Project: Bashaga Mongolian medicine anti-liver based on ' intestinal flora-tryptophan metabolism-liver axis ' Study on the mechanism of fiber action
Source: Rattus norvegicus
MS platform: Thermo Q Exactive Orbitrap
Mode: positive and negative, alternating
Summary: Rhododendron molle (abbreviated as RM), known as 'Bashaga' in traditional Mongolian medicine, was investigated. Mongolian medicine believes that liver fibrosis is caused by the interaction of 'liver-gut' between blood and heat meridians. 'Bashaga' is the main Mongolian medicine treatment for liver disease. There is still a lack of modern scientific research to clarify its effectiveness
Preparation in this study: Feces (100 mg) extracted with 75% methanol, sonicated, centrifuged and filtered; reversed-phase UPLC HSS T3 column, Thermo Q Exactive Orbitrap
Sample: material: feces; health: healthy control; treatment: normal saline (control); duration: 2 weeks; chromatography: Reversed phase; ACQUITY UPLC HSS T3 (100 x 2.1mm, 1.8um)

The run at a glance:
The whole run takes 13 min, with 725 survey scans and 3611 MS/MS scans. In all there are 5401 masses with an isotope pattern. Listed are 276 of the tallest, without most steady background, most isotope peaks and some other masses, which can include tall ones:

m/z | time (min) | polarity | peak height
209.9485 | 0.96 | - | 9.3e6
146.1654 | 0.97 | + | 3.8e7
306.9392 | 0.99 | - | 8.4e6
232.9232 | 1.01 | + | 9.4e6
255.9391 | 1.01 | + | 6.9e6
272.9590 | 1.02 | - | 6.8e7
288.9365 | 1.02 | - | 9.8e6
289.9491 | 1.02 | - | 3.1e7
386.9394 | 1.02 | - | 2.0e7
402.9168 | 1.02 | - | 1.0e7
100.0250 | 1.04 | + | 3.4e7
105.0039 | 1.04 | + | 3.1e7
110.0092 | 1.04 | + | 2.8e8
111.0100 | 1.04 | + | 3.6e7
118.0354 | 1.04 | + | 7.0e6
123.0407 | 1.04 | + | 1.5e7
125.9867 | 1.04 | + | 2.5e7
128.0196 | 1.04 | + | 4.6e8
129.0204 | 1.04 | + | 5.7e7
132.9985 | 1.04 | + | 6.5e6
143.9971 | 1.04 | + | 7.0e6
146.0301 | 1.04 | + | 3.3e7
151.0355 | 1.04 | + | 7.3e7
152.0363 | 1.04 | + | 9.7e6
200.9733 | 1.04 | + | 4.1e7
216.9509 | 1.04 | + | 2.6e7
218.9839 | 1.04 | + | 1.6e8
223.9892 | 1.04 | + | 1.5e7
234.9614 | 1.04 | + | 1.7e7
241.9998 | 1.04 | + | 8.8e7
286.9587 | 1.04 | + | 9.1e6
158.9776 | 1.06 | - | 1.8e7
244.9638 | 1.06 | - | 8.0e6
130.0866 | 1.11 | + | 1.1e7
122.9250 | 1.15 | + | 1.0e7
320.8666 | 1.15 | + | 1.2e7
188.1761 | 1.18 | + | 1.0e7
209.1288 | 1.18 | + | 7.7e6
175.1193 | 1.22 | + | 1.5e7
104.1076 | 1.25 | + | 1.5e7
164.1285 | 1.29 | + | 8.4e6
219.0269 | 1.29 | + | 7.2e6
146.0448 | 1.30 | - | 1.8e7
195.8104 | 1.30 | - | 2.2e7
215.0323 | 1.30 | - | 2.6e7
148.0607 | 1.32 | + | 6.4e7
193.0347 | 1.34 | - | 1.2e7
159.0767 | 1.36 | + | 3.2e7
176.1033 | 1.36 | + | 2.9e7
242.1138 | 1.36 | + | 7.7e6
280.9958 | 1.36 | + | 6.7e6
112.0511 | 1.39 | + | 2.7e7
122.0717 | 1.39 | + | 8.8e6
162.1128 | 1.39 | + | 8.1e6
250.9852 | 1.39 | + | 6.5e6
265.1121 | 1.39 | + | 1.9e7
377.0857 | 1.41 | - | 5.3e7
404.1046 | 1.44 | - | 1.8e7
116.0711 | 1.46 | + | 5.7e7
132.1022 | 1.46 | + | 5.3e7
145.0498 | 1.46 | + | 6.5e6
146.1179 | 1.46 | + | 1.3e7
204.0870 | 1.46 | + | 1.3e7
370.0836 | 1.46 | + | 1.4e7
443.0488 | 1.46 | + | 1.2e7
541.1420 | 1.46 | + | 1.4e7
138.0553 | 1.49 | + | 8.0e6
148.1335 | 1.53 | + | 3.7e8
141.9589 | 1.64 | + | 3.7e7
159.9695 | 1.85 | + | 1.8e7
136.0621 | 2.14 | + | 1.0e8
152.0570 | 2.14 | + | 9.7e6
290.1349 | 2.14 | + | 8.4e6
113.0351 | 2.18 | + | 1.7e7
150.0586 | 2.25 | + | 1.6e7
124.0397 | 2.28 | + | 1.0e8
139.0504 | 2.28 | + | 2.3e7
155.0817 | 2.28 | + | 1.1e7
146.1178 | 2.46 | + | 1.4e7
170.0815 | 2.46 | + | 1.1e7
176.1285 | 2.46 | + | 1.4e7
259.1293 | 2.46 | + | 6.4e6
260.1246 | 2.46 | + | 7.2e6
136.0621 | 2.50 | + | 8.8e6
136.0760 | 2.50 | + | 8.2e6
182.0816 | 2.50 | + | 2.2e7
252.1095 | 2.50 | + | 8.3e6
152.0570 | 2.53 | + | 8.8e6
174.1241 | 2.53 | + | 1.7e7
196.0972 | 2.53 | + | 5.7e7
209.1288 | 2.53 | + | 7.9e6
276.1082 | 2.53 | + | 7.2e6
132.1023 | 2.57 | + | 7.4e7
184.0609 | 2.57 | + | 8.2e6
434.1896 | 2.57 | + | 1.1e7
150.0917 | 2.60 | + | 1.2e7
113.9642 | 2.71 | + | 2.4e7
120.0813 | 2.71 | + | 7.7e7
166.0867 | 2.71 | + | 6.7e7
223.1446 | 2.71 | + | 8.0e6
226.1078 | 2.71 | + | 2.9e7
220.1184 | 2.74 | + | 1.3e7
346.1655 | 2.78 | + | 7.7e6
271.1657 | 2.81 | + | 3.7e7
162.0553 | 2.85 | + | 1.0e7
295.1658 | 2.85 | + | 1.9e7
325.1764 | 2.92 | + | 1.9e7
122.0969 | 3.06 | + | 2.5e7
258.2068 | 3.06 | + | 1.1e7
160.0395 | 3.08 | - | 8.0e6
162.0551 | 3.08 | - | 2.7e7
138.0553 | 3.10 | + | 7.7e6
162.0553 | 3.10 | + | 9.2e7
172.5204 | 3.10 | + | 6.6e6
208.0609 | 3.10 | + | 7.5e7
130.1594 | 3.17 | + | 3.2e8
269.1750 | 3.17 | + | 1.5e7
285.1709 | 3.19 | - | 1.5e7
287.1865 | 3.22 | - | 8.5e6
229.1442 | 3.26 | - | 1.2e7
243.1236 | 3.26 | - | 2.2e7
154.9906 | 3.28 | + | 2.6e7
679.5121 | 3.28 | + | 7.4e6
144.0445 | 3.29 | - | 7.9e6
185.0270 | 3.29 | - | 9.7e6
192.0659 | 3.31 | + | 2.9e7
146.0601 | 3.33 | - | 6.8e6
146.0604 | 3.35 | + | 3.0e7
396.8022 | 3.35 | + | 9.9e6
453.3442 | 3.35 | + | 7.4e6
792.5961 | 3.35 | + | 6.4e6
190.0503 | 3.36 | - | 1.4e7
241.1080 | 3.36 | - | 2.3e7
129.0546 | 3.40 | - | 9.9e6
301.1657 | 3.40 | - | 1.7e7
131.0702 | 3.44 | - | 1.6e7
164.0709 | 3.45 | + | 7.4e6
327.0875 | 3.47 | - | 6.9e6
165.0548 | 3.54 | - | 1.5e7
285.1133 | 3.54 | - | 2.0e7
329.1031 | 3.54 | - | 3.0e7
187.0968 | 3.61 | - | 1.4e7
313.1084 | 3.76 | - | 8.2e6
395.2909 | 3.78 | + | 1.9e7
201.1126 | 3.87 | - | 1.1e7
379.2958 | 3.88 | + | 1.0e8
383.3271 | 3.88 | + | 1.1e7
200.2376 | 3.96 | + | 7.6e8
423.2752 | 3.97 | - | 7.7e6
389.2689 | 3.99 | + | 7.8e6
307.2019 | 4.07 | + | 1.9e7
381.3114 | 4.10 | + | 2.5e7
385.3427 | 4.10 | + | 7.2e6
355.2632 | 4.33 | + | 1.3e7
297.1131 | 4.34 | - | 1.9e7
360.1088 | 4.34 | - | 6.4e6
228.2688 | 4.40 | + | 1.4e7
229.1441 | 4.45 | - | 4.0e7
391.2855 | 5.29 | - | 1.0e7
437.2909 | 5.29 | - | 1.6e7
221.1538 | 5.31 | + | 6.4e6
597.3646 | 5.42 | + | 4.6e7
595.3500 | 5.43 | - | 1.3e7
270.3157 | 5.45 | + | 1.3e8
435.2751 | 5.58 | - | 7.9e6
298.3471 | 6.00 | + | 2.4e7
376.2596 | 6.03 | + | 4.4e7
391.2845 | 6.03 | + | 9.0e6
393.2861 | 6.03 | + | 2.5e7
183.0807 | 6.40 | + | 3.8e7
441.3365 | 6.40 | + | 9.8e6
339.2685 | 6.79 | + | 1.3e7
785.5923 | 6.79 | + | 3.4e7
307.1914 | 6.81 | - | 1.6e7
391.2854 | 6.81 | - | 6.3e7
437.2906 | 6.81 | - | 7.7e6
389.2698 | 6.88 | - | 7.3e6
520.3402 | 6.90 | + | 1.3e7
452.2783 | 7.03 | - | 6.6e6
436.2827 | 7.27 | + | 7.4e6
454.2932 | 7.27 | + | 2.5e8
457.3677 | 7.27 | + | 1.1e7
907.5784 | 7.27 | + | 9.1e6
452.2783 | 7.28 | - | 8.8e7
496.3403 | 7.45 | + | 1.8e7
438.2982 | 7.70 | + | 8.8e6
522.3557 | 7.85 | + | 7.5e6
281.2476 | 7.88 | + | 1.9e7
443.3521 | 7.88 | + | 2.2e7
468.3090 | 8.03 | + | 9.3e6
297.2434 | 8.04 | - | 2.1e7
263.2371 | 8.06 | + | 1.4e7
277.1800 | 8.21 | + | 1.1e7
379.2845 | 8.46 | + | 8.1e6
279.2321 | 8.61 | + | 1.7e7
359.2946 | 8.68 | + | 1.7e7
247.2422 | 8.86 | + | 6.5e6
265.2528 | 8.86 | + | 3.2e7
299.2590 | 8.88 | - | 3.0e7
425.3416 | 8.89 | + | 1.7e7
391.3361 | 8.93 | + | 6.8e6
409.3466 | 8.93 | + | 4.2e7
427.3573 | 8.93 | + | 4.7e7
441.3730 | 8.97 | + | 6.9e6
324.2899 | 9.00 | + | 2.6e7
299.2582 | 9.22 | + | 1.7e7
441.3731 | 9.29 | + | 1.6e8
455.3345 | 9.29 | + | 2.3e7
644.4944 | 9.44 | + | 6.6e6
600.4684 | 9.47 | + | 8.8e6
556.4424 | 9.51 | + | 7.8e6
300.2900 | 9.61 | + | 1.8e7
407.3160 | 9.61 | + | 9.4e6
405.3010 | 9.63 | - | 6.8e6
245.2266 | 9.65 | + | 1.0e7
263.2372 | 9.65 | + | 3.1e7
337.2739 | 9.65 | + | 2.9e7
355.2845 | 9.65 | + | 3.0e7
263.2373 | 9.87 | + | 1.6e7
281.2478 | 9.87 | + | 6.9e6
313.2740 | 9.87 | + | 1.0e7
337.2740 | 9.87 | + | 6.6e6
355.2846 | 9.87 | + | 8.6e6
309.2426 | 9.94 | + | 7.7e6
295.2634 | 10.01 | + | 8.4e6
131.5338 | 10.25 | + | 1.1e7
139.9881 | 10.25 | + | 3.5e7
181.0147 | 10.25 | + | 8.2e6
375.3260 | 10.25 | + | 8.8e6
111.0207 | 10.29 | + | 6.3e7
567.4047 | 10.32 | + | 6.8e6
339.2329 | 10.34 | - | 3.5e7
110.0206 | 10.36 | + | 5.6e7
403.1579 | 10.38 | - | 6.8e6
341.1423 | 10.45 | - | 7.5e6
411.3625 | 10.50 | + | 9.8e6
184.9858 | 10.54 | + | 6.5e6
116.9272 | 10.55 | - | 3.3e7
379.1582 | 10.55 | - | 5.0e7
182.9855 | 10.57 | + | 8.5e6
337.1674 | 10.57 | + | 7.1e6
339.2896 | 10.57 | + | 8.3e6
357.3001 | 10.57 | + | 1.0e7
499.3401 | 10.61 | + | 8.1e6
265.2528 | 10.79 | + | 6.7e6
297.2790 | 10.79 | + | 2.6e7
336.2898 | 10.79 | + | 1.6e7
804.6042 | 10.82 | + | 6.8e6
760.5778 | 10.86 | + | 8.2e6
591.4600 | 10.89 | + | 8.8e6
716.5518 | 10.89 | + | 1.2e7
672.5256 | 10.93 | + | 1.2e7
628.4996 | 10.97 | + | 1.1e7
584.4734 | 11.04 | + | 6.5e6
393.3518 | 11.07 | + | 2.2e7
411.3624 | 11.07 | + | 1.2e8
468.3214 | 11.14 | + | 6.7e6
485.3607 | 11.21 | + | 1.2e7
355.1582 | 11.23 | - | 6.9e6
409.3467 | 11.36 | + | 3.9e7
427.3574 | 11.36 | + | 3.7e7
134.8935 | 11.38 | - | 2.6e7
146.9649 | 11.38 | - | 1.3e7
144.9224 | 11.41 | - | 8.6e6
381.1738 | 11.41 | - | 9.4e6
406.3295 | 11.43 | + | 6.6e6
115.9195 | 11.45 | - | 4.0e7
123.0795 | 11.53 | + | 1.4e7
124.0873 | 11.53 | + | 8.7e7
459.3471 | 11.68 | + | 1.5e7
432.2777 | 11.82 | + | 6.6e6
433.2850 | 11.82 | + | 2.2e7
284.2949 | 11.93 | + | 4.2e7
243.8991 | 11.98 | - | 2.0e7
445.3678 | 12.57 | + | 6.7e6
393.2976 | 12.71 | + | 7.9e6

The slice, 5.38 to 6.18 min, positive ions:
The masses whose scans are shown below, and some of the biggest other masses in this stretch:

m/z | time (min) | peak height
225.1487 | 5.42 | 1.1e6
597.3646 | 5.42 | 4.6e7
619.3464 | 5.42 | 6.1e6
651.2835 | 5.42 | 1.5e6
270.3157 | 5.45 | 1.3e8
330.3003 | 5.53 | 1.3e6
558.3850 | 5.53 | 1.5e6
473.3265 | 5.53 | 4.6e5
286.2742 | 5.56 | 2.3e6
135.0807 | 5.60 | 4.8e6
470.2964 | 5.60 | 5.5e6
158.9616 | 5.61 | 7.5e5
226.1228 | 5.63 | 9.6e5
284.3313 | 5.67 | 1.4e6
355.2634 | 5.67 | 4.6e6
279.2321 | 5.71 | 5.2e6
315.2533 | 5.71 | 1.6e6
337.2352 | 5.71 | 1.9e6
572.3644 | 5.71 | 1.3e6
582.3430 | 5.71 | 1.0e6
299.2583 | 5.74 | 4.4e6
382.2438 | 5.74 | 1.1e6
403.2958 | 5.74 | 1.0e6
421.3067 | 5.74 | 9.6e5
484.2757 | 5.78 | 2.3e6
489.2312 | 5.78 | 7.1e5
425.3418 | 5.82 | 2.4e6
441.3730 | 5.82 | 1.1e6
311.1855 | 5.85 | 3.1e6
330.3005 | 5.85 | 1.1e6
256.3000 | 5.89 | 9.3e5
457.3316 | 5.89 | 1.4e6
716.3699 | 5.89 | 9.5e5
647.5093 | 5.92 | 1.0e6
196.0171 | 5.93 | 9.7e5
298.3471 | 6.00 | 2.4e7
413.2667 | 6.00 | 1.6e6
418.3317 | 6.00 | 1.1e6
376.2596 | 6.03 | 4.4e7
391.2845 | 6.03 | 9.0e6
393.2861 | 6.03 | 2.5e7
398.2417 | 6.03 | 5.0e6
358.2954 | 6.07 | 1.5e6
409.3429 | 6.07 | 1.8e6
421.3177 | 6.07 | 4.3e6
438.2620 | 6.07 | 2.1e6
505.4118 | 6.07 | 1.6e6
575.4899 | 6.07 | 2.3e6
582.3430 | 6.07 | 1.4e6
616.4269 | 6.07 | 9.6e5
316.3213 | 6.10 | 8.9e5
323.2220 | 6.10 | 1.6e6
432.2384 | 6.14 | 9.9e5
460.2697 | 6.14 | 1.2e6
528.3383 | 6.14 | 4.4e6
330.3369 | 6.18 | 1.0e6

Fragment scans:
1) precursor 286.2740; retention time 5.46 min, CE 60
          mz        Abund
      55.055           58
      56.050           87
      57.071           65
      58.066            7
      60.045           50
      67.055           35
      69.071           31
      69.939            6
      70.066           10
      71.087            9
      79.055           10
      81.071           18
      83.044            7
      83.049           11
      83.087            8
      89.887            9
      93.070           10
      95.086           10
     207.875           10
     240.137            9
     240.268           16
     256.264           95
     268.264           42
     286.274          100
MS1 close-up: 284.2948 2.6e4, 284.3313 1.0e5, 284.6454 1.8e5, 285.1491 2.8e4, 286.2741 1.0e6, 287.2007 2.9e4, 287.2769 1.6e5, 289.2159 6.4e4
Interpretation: Ion formula C17H36NO2+; adduct and structure open.
Assigned peaks:
  55.055 C4H7+
  56.050 C3H6N+
  57.071 C4H9+
  58.066 C3H8N+
  60.045 C2H6NO+
  67.055 C5H7+
  69.071 C5H9+
  70.066 C4H8N+
  71.087 C5H11+
  79.055 C6H7+
  81.071 C6H9+
  83.049 C5H7O+
  83.087 C6H11+
  93.070 C7H9+
  95.086 C7H11+
  256.264 C16H34NO+
  286.274 C17H36NO2+ precursor

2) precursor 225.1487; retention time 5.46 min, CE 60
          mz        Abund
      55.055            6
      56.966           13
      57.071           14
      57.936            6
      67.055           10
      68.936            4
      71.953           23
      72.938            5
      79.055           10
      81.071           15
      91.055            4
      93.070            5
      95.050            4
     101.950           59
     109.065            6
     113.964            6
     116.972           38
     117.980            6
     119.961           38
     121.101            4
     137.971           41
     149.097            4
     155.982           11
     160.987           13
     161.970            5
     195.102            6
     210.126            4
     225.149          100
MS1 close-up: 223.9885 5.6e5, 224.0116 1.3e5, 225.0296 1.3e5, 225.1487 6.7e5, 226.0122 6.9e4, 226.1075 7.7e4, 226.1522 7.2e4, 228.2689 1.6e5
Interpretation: Ion formula probably C13H21O3+. Some main peaks are unassigned, so the spectrum may be mixed.

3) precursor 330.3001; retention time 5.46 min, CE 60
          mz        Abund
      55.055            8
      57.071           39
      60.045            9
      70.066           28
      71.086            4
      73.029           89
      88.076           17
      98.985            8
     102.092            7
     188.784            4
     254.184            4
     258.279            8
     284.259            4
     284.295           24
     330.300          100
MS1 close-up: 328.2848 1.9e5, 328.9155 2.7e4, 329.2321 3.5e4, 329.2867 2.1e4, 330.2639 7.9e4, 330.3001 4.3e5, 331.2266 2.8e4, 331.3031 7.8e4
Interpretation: Fragments with one fitting formula: 102.092 C5H12NO+, 88.076 C4H10NO+, 73.029 C3H5O2+, 70.066 C4H8N+, 60.045 C2H6NO+. Possible markers: 70.066 (proline immonium). Formula: undetermined. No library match.

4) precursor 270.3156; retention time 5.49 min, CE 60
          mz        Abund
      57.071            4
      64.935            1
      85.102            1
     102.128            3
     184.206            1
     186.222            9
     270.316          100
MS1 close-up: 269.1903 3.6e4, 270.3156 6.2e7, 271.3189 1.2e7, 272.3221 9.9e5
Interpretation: Ion formula C18H40N+; adduct and structure open.
Assigned peaks:
  57.071 C4H9+
  85.102 C6H13+
  102.128 C6H16N+
  184.206 C12H26N+
  186.222 C12H28N+
  270.316 C18H40N+ precursor

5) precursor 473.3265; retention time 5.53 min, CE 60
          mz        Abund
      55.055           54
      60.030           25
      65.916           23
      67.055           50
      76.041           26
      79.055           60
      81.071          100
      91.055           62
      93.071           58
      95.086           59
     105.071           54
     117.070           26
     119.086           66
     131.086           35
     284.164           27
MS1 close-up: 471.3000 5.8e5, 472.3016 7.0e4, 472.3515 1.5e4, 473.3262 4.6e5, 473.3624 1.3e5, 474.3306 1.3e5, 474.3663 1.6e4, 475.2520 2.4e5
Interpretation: Ion formula probably C29H45O5+.
Assigned peaks:
  55.055 C4H7+
  67.055 C5H7+
  79.055 C6H7+
  81.071 C6H9+
  91.055 C7H7+
  93.071 C7H9+
  95.086 C7H11+
  105.071 C8H9+
  117.070 C9H9+
  119.086 C9H11+
  131.086 C10H11+
  284.164 C15H24O5+•

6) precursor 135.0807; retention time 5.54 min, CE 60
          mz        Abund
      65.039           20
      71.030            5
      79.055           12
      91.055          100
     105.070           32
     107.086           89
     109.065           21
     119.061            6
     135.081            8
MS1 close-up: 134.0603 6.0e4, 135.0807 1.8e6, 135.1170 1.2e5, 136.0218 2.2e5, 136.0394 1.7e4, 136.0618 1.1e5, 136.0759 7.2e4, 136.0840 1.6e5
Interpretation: Ion formula C9H11O+; adduct and structure open.
Assigned peaks:
  65.039 C5H5+
  79.055 C6H7+
  91.055 C7H7+
  105.070 C8H9+
  107.086 C8H11+
  109.065 C7H9O+
  135.081 C9H11O+ precursor

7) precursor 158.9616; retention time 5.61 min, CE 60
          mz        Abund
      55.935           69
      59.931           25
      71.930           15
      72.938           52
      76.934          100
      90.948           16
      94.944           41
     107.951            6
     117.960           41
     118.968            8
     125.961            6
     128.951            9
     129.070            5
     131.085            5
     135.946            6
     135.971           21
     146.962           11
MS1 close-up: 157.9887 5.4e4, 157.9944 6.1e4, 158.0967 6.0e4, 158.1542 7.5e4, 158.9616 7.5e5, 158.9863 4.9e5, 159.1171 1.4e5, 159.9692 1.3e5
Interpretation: Likely salt cluster ion.

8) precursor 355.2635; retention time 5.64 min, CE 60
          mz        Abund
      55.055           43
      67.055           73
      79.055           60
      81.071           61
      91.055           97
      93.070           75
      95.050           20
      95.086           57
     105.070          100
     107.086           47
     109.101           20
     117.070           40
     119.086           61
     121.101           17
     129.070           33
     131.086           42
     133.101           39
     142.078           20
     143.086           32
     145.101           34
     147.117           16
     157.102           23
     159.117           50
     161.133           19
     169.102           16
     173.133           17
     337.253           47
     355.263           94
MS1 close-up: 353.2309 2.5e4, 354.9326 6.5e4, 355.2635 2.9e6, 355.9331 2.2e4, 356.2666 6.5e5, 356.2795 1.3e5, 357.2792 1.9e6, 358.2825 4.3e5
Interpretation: Ion formula C24H35O2+; adduct and structure open. Likely class: Steroids and steroid derivatives.
Assigned peaks:
  55.055 C4H7+
  67.055 C5H7+
  79.055 C6H7+
  81.071 C6H9+
  91.055 C7H7+
  93.070 C7H9+
  95.050 C6H7O+
  95.086 C7H11+
  105.070 C8H9+
  107.086 C8H11+
  109.101 C8H13+
  117.070 C9H9+
  119.086 C9H11+
  121.101 C9H13+
  129.070 C10H9+
  131.086 C10H11+
  133.101 C10H13+
  142.078 C11H10+•
  143.086 C11H11+
  145.101 C11H13+
  147.117 C11H15+
  157.102 C12H13+
  159.117 C12H15+
  161.133 C12H17+
  169.102 C13H13+
  173.133 C13H17+
  355.263 C24H35O2+ precursor

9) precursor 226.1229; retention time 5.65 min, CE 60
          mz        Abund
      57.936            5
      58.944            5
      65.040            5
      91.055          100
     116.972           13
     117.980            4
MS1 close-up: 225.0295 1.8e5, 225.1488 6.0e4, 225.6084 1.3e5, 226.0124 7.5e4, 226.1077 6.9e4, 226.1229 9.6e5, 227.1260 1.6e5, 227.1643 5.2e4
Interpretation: Ion formula C15H16NO+; adduct and structure open.
Assigned peaks:
  65.040 C5H5+
  91.055 C7H7+

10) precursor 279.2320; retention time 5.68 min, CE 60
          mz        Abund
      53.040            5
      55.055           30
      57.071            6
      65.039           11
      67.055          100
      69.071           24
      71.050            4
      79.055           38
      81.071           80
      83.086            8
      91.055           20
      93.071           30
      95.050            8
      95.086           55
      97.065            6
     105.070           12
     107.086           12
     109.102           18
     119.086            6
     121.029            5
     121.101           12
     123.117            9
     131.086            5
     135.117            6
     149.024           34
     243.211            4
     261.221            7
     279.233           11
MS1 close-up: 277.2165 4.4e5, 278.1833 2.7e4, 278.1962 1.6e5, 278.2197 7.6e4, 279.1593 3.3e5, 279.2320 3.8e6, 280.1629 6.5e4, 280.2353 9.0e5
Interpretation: Ion formula C18H31O2+; adduct and structure open. Likely class: Fatty Acyls.
Assigned peaks:
  53.040 C4H5+
  55.055 C4H7+
  57.071 C4H9+
  65.039 C5H5+
  67.055 C5H7+
  69.071 C5H9+
  71.050 C4H7O+
  79.055 C6H7+
  81.071 C6H9+
  83.086 C6H11+
  91.055 C7H7+
  93.071 C7H9+
  95.050 C6H7O+
  95.086 C7H11+
  97.065 C6H9O+
  105.070 C8H9+
  107.086 C8H11+
  109.102 C8H13+
  119.086 C9H11+
  121.101 C9H13+
  123.117 C9H15+
  131.086 C10H11+
  135.117 C10H15+
  279.233 C18H31O2+ precursor

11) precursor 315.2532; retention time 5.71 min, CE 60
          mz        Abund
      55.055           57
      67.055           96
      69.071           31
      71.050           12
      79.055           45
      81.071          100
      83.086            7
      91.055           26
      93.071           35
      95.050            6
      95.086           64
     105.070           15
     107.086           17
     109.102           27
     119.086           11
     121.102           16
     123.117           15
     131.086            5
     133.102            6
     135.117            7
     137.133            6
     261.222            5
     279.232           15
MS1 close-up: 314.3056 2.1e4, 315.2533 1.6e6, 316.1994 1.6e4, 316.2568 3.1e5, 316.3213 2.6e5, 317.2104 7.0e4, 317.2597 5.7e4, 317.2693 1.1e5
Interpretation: C18H35O4+; most likely C18H34O4 as [M+H]+. No structure assigned.
Assigned peaks:
  55.055 C4H7+
  67.055 C5H7+
  69.071 C5H9+
  71.050 C4H7O+
  79.055 C6H7+
  81.071 C6H9+
  83.086 C6H11+
  91.055 C7H7+
  93.071 C7H9+
  95.050 C6H7O+
  95.086 C7H11+
  105.070 C8H9+
  107.086 C8H11+
  109.102 C8H13+
  119.086 C9H11+
  121.102 C9H13+
  123.117 C9H15+
  131.086 C10H11+
  133.102 C10H13+
  135.117 C10H15+
  137.133 C10H17+
  261.222 C18H29O+

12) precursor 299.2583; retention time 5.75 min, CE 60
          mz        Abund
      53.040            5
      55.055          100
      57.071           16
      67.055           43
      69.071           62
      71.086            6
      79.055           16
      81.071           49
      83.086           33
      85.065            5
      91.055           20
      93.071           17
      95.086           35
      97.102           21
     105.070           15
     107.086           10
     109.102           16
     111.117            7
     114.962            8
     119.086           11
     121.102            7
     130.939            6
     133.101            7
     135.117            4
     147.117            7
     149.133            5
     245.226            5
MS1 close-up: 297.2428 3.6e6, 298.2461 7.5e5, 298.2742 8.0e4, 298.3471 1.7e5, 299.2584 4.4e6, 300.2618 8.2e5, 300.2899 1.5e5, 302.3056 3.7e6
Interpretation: Ion formula C18H35O3+; adduct and structure open.
Assigned peaks:
  53.040 C4H5+
  55.055 C4H7+
  57.071 C4H9+
  67.055 C5H7+
  69.071 C5H9+
  71.086 C5H11+
  79.055 C6H7+
  81.071 C6H9+
  83.086 C6H11+
  85.065 C5H9O+
  91.055 C7H7+
  93.071 C7H9+
  95.086 C7H11+
  97.102 C7H13+
  105.070 C8H9+
  107.086 C8H11+
  109.102 C8H13+
  111.117 C8H15+
  119.086 C9H11+
  121.102 C9H13+
  133.101 C10H13+
  135.117 C10H15+
  147.117 C11H15+
  149.133 C11H17+

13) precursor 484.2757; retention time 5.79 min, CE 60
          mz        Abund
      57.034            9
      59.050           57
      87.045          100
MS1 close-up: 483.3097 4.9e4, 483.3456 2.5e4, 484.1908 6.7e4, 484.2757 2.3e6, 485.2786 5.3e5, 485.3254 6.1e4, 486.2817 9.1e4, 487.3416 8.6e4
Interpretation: Fragments with one fitting formula: 87.045 C4H7O2+, 57.034 C3H5O+. Formula: undetermined. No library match.

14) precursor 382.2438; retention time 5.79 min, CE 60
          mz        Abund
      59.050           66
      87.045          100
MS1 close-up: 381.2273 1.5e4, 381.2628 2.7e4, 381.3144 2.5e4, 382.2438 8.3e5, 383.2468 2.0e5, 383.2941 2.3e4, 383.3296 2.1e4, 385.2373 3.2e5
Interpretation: Ion formula C17H36NO8+; adduct and structure open. This scan alone may not settle the call.
Assigned peaks:
  59.050 C3H7O+
  87.045 C4H7O2+

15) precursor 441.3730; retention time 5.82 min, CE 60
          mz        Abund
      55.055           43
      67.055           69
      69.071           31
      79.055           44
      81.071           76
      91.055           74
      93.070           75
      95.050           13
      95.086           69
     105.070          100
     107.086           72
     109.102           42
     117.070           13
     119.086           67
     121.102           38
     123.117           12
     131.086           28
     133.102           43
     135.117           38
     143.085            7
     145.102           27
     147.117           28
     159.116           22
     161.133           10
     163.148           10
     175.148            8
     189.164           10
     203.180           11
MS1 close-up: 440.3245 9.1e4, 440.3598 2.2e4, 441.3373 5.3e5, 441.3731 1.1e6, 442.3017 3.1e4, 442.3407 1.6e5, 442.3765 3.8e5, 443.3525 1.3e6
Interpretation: C30H49O2+; most likely C30H48O2 as [M+H]+. No structure assigned. Likely class: Prenol lipids.
Assigned peaks:
  55.055 C4H7+
  67.055 C5H7+
  69.071 C5H9+
  79.055 C6H7+
  81.071 C6H9+
  91.055 C7H7+
  93.070 C7H9+
  95.050 C6H7O+
  95.086 C7H11+
  105.070 C8H9+
  107.086 C8H11+
  109.102 C8H13+
  117.070 C9H9+
  119.086 C9H11+
  121.102 C9H13+
  123.117 C9H15+
  131.086 C10H11+
  133.102 C10H13+
  135.117 C10H15+
  145.102 C11H13+
  147.117 C11H15+
  161.133 C12H17+
  189.164 C14H21+
  203.180 C15H23+
Ranked candidates for C30H48O2 [M+H]+:
  Soyaspongenol C, CC1(C)C=CC2(C)CCC3(C)C(=CCC4C5(C)CCC(O)C(C)(CO)C5CCC43C)C2C1, p=0.08
  betulone, C=C(C)C1CCC2(CO)CCC3(C)C(CCC4C5(C)CCC(=O)C(C)(C)C5CCC43C)C12, p=0.08
  allobetulone, CC1(C)CCC23CCC4(C)C(CCC5C6(C)CCC(=O)C(C)(C)C6CCC54C)C2C1OC3, p=0.06
  none of these, p=0.78

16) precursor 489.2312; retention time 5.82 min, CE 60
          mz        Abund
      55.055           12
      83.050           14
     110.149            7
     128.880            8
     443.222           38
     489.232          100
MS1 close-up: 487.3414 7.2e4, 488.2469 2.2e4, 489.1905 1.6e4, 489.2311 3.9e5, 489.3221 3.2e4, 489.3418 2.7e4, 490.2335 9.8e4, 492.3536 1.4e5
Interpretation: Fragments with one fitting formula: 83.050 C5H7O+, 55.055 C4H7+. Formula: undetermined. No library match.

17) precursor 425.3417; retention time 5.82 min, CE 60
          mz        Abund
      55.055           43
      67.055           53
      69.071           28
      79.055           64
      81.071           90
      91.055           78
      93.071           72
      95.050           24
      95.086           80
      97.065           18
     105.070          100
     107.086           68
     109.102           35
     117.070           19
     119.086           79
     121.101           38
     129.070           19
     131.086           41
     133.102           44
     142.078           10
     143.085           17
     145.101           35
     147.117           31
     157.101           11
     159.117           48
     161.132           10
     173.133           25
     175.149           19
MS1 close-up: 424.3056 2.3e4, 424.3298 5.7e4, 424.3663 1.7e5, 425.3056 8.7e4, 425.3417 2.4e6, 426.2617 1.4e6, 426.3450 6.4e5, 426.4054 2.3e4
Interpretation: Ion formula C29H45O2+; adduct and structure open.
Assigned peaks:
  55.055 C4H7+
  67.055 C5H7+
  69.071 C5H9+
  79.055 C6H7+
  81.071 C6H9+
  91.055 C7H7+
  93.071 C7H9+
  95.050 C6H7O+
  95.086 C7H11+
  97.065 C6H9O+
  105.070 C8H9+
  107.086 C8H11+
  109.102 C8H13+
  117.070 C9H9+
  119.086 C9H11+
  121.101 C9H13+
  129.070 C10H9+
  131.086 C10H11+
  133.102 C10H13+
  143.085 C11H11+
  145.101 C11H13+
  147.117 C11H15+
  157.101 C12H13+
  159.117 C12H15+
  173.133 C13H17+
  175.149 C13H19+
Ranked candidates for C29H44O2 [M+H]+:
  C=C(C)C1CCC2(C=O)CCC3(C)C(CCC4C5(C)CCC(=O)C(C)C5CCC43C)C12, p=0.07
  CC1CCC2(C=O)CCC3(C)C(=CCC4C5(C)CCC(=O)C(C)(C)C5CCC43C)C2C1, p=0.07
  none of these, p=0.86

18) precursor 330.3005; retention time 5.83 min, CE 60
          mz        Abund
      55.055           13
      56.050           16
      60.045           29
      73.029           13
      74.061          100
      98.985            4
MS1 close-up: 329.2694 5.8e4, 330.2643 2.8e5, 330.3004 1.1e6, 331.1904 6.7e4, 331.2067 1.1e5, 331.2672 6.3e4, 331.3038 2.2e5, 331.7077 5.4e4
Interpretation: Ion formula C19H40NO3+; adduct and structure open.
Assigned peaks:
  55.055 C4H7+
  56.050 C3H6N+
  60.045 C2H6NO+
  73.029 C3H5O2+
  74.061 C3H8NO+

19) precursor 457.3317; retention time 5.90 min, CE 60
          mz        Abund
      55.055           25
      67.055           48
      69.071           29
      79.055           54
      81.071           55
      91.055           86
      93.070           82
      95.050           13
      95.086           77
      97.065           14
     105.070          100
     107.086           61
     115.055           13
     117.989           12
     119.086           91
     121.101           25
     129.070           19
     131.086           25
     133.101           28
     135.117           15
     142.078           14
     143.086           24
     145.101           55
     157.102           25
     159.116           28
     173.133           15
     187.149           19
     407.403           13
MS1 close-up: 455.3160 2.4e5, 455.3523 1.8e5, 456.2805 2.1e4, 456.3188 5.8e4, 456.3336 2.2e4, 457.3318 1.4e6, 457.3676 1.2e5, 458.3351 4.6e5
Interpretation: C29H45O4+; most likely C29H44O4 as [M+H]+. No structure assigned.
Assigned peaks:
  55.055 C4H7+
  67.055 C5H7+
  69.071 C5H9+
  79.055 C6H7+
  81.071 C6H9+
  91.055 C7H7+
  93.070 C7H9+
  95.050 C6H7O+
  95.086 C7H11+
  97.065 C6H9O+
  105.070 C8H9+
  107.086 C8H11+
  115.055 C9H7+
  119.086 C9H11+
  121.101 C9H13+
  129.070 C10H9+
  131.086 C10H11+
  133.101 C10H13+
  135.117 C10H15+
  142.078 C11H10+•
  143.086 C11H11+
  145.101 C11H13+
  157.102 C12H13+
  173.133 C13H17+
  187.149 C14H19+
Ranked candidates for C29H44O4 [M+H]+:
  30-Norhederagenin, C=C1CCC2(C(=O)O)CCC3(C)C(=CCC4C5(C)CCC(O)C(C)(CO)C5CCC43C)C2C1, p=0.09
  CC1=C2C3=CCC4C5(C)CC(O)C(O)C(C)C5CCC4(C)C3(C)CCC2(C(=O)O)CCC1C, p=0.04
  none of these, p=0.87

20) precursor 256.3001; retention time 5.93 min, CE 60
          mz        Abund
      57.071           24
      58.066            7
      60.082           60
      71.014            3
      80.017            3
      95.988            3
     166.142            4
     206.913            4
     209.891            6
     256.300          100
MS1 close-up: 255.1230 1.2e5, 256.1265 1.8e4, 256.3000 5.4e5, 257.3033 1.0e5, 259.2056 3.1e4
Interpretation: [M]+ of C17H38N: Trimethyltetradecylammonium, CCCCCCCCCCCCCC[N+](C)(C)C, or an isomer much like it.
Assigned peaks:
  57.071 C4H9+
  58.066 C3H8N+
  60.082 C3H10N+
  256.300 C17H38N+ precursor

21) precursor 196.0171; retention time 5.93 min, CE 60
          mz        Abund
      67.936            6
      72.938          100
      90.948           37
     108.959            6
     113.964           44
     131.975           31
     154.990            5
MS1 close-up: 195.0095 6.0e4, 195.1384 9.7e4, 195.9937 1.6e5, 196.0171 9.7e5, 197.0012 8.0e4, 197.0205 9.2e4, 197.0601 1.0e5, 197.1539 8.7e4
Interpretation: Likely inorganic or metal-containing ion.

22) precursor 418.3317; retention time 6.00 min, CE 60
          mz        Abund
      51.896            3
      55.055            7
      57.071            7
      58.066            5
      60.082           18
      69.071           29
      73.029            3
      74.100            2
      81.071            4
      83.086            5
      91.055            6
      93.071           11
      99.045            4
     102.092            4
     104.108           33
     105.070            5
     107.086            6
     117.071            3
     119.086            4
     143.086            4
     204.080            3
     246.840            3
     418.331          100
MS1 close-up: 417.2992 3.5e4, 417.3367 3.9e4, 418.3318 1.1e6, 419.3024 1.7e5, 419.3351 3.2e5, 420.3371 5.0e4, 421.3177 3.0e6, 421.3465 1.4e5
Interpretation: Ion formula C26H44NO3+; adduct and structure open.
Assigned peaks:
  55.055 C4H7+
  57.071 C4H9+
  58.066 C3H8N+
  60.082 C3H10N+
  69.071 C5H9+
  73.029 C3H5O2+
  81.071 C6H9+
  83.086 C6H11+
  91.055 C7H7+
  93.071 C7H9+
  99.045 C5H7O2+
  102.092 C5H12NO+
  104.108 C5H14NO+
  105.070 C8H9+
  107.086 C8H11+
  117.071 C9H9+
  119.086 C9H11+
  143.086 C11H11+
  418.331 C26H44NO3+ precursor

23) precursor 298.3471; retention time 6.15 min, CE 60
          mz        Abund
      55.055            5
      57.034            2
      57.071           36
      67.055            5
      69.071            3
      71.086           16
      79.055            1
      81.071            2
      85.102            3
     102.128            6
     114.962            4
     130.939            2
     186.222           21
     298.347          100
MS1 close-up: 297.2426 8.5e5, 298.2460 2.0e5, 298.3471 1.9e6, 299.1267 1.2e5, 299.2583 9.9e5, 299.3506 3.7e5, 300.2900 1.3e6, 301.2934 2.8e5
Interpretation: Ion formula C20H44N+; adduct and structure open. Likely class: Organonitrogen compounds.
Assigned peaks:
  55.055 C4H7+
  57.071 C4H9+
  69.071 C5H9+
  71.086 C5H11+
  85.102 C6H13+
  102.128 C6H16N+
  186.222 C12H28N+
  298.347 C20H44N+ precursor

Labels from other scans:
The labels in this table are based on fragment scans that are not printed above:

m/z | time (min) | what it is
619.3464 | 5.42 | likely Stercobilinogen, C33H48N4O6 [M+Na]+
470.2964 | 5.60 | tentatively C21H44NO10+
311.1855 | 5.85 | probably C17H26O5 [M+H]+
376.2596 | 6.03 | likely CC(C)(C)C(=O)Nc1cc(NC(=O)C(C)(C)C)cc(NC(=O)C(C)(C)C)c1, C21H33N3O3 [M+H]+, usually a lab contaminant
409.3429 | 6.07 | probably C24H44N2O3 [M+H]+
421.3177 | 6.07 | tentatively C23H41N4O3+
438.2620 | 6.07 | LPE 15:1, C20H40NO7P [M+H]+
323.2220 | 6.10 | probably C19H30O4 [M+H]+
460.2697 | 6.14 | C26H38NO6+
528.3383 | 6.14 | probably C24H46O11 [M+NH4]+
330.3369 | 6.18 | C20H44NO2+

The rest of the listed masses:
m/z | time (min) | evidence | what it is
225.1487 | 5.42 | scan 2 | tentatively C13H21O3+ (the spectrum may be mixed)
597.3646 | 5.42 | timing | probably [M+H]+ of the molecule that gives 619.3464 (likely Stercobilinogen)
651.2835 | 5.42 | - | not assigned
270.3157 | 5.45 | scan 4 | C18H40N+
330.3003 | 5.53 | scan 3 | not assigned
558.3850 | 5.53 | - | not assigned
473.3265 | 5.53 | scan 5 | tentatively C29H45O5+
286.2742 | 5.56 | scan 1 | C17H36NO2+
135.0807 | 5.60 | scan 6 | C9H11O+
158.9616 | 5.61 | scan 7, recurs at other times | probably a salt cluster ion (perhaps background, or a peak's tail)
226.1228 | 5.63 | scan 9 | C15H16NO+
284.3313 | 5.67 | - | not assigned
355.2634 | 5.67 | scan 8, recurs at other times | C24H35O2+ (perhaps background, or a peak's tail)
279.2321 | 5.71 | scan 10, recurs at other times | C18H31O2+ (perhaps background, or a peak's tail)
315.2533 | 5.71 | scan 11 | probably C18H34O4 [M+H]+
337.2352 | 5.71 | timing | probably [M+Na]+ of the molecule that gives 315.2533 (C18H34O4)
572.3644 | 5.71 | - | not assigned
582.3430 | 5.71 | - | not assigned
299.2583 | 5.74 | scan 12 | C18H35O3+
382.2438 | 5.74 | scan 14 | probably C17H36NO8+
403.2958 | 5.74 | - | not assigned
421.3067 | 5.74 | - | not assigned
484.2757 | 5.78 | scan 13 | not assigned
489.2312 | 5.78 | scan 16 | not assigned
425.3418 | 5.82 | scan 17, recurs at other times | C29H45O2+ (perhaps background, or a peak's tail)
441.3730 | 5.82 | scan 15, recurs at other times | probably C30H48O2 [M+H]+ (perhaps background, or a peak's tail)
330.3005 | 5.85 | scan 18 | C19H40NO3+
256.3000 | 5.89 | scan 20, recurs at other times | Trimethyltetradecylammonium or an isomer, C17H38N [M]+, usually a lab contaminant (perhaps background, or a peak's tail)
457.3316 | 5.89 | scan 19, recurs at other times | probably C29H44O4 [M+H]+ (perhaps background, or a peak's tail)
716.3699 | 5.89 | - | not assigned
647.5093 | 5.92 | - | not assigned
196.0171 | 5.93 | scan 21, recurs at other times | probably an inorganic or metal-containing ion (perhaps background, or a peak's tail)
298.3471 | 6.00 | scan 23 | C20H44N+
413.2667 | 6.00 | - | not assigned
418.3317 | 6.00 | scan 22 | C26H44NO3+
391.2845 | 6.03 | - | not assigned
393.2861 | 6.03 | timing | probably [M+NH4]+ of the molecule that gives 376.2596 (C21H33N3O3), usually a lab contaminant
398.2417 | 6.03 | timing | probably [M+Na]+ of the molecule that gives 376.2596 (C21H33N3O3), usually a lab contaminant
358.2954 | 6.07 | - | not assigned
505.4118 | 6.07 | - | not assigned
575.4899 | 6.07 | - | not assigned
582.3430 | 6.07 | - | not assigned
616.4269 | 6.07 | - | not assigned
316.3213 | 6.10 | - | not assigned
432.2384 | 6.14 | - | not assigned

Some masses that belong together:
- At 5.42 min, 2 masses probably come from one molecule, likely Stercobilinogen (C33H48N4O6): 619.3464 [M+Na]+ and 597.3646 [M+H]+.
- At 5.71 min, 2 masses probably come from one molecule, C18H34O4: 315.2533 [M+H]+ and 337.2352 [M+Na]+.
- At 6.03 min, 3 masses probably come from one molecule, likely CC(C)(C)C(=O)Nc1cc(NC(=O)C(C)(C)C)cc(NC(=O)C(C)(C)C)c1 (C21H33N3O3), usually a lab contaminant: 376.2596 [M+H]+, 398.2417 [M+Na]+ and 393.2861 [M+NH4]+.